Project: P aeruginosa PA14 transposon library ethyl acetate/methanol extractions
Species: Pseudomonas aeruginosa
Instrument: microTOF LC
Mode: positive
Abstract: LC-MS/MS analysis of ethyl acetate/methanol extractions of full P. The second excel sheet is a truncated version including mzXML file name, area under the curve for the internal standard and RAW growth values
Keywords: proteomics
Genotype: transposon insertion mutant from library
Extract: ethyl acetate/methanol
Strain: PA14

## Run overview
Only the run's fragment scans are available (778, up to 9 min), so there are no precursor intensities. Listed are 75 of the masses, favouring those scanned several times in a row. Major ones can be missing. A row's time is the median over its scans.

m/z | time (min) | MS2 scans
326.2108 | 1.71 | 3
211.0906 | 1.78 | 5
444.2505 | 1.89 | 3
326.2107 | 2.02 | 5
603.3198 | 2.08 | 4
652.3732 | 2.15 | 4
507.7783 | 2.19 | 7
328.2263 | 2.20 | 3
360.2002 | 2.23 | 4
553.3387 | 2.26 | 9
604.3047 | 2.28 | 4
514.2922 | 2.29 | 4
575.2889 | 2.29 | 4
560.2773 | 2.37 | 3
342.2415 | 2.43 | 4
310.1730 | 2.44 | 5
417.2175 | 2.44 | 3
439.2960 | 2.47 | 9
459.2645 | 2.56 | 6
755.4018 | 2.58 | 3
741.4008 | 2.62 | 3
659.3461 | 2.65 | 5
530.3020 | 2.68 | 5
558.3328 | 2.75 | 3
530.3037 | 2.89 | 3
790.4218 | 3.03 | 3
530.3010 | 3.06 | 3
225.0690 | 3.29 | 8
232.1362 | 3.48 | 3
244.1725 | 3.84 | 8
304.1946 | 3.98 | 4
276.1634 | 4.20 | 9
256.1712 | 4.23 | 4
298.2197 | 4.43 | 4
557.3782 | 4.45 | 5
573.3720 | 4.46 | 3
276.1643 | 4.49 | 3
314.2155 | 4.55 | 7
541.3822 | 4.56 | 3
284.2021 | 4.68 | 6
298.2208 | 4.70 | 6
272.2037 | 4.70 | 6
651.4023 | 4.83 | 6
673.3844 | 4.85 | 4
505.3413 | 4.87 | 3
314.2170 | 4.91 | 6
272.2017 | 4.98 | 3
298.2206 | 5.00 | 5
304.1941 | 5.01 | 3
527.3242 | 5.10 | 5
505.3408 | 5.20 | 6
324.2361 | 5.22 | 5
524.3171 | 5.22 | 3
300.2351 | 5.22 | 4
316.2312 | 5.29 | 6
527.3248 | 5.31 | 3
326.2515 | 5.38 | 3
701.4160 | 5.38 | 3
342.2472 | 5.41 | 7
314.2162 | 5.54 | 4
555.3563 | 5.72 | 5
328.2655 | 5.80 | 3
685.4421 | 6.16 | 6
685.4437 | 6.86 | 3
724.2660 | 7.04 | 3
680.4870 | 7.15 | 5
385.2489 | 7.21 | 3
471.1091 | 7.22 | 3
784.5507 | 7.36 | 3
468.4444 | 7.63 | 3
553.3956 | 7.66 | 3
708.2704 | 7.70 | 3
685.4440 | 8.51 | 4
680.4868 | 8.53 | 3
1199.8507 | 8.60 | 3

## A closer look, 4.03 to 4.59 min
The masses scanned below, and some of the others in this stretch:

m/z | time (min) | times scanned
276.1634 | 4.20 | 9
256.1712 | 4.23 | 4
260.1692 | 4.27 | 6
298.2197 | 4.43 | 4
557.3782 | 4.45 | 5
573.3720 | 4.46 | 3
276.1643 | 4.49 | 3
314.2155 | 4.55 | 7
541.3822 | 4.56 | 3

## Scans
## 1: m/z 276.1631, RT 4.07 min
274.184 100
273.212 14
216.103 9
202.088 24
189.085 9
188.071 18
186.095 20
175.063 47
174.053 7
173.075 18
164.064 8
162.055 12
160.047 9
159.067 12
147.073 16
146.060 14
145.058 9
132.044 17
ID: Tentative composition C16H22NO3+. This scan alone may not settle the call.

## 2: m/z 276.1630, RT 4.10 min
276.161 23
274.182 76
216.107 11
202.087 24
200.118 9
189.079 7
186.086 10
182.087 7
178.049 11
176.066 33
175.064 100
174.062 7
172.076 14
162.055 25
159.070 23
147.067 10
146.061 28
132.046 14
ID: Tentative composition C16H22NO3+. This scan alone may not settle the call.
Chance of each structure:
- 2-heptyl-1,3-dihydroxyquinolin-4-one, CCCCCCCc1c(O)c(=O)c2ccccc2n1O as [M+H]+ (9%)
- 1-hydroxy-2-(7-hydroxyheptyl)quinolin-1-ium-4-ol, OCCCCCCCc1cc(O)c2ccccc2[n+]1O as [M+H]+ (7%)
- 3-hydroxy-2-(7-hydroxyheptyl)-1H-quinolin-4-one, OCCCCCCCc1nc2ccccc2c(O)c1O as [M+H]+ (in silico) (7%)
- none of these (77%)
Peak assignments:
- 276.161 C16H22NO3+ (precursor)
- 202.087 C12H12NO2+ (loss of C4H10O)
- 178.049 C9H8NO3+ (loss of C7H14)
- 172.076 C11H10NO+
- 162.055 C9H8NO2+
- 146.061 C9H8NO+
- 132.046 C8H6NO+

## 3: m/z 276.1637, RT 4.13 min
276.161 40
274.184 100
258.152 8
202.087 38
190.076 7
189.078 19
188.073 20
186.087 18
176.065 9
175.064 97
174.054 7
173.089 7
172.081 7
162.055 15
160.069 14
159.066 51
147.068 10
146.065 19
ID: Probably not a sample metabolite as such: calcium adduct ion, CaC15H26NO+. This scan alone may not settle the call.

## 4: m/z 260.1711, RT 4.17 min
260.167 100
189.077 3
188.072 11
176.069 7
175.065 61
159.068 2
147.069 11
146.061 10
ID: Probably not a sample metabolite as such: calcium adduct ion, CaC15H26N+. This scan alone may not settle the call.

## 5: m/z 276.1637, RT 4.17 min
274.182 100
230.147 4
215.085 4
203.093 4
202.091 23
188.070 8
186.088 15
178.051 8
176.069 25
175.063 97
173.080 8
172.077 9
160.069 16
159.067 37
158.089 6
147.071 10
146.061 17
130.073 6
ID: Probably not a sample metabolite as such: calcium adduct ion, CaC15H26NO+. This scan alone may not settle the call.

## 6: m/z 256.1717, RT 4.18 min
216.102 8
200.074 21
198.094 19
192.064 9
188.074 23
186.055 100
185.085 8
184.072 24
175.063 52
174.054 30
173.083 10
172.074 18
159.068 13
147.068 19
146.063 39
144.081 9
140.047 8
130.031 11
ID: Tentative composition C17H22NO+. This scan alone may not settle the call. Much of the strong signal is not assigned to this ion.

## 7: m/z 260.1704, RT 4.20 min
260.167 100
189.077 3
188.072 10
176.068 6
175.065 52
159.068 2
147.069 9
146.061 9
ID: Probably not a sample metabolite as such: calcium adduct ion, CaC15H26N+. This scan alone may not settle the call.

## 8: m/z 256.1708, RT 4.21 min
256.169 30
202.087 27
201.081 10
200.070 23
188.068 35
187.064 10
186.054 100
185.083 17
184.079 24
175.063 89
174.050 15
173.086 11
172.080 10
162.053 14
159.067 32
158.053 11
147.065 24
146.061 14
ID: Probably not a sample metabolite as such: calcium adduct ion, CaC13H28O2+.

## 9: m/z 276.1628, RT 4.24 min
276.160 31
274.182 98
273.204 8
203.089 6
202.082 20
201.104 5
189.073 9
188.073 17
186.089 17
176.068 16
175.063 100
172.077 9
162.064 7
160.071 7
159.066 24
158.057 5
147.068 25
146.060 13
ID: Tentative composition C16H22NO3+. This scan alone may not settle the call.
Chance of each structure:
- 2-heptyl-1,3-dihydroxyquinolin-4-one, CCCCCCCc1c(O)c(=O)c2ccccc2n1O as [M+H]+ (9%)
- 1-hydroxy-2-(7-hydroxyheptyl)quinolin-1-ium-4-ol, OCCCCCCCc1cc(O)c2ccccc2[n+]1O as [M+H]+ (7%)
- 3-hydroxy-2-(7-hydroxyheptyl)-1H-quinolin-4-one, OCCCCCCCc1nc2ccccc2c(O)c1O as [M+H]+ (in silico) (7%)
- none of these (77%)
Peak assignments:
- 276.160 C16H22NO3+ (precursor)
- 186.089 C12H12NO+ (loss of C4H10O2)
- 172.077 C11H10NO+
- 146.060 C9H8NO+

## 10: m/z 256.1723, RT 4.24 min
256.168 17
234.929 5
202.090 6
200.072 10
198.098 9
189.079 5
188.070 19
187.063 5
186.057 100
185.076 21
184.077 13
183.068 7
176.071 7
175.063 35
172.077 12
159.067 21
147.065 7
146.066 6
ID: Probably not a sample metabolite as such: calcium adduct ion, CaC13H28O2+.

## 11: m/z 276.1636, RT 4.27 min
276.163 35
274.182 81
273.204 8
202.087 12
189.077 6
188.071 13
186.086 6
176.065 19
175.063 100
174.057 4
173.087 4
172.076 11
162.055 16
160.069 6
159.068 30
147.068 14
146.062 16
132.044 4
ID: Probably not a sample metabolite as such: calcium adduct ion, CaC15H26NO+. This scan alone may not settle the call.

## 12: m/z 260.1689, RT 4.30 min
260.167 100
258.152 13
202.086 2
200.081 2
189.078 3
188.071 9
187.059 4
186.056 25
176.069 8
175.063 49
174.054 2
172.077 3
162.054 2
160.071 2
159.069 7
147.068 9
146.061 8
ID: Likely formula C16H21NO2 ([M+H]+, ion C16H22NO2+).
Chance of each structure for C16H21NO2 [M+H]+:
- 2-heptyl-3-hydroxy-4(1H)-Quinolone, CCCCCCCc1nc2ccccc2c(O)c1O (24%)
- none of these (76%)
Peak assignments:
- 260.167 C16H22NO2+ (precursor)
- 202.086 C12H12NO2+ (loss of C4H10)
- 188.071 C11H10NO2+ (loss of C5H12)
- 176.069 C10H10NO2+ (loss of C6H12)
- 172.077 C11H10NO+ (loss of C5H12O)
- 162.054 C9H8NO2+ (loss of C7H14)
- 146.061 C9H8NO+

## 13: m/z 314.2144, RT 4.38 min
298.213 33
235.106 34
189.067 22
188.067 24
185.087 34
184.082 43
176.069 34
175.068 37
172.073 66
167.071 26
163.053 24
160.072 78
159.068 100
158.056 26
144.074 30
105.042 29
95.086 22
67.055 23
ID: Tentative composition C20H28NO2+.

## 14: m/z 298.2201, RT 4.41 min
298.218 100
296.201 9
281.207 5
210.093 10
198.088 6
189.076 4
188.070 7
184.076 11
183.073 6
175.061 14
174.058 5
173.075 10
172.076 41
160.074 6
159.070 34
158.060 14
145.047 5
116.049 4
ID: Likely formula C20H27NO ([M+H]+, ion C20H28NO+).

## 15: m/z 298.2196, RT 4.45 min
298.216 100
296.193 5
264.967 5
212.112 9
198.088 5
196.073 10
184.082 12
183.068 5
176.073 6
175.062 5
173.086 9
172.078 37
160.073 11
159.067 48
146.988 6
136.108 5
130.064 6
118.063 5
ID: Likely formula C20H27NO ([M+H]+, ion C20H28NO+). This scan alone may not settle the call.
Chance of each structure for C20H27NO [M+H]+:
- 2-undec-3-enyl-1H-quinolin-4-one, CCCCCCCC=CCCc1cc(=O)c2ccccc2[nH]1 (25%)
- 2-[(Z)-undec-4-enyl]-1H-quinolin-4-one, CCCCCCC=CCCCc1cc(=O)c2ccccc2[nH]1 (8%)
- 3-ethyl-2-non-1-enyl-1H-quinolin-4-one, CCCCCCCC=Cc1[nH]c2ccccc2c(=O)c1CC (3%)
- none of these (64%)
Peak assignments:
- 298.216 C20H28NO+ (precursor)
- 172.078 C11H10NO+
- 130.064 C9H8N+

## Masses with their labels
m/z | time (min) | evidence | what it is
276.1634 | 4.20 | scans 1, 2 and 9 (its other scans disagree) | tentatively C16H22NO3+
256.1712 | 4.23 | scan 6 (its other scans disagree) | tentatively C17H22NO+ (the spectrum may be mixed)
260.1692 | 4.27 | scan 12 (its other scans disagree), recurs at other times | probably C16H21NO2 [M+H]+ (perhaps background, or a peak's tail)
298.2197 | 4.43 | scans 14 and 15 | probably C20H27NO [M+H]+
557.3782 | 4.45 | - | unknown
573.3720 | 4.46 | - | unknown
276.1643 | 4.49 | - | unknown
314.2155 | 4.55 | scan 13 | tentatively C20H28NO2+
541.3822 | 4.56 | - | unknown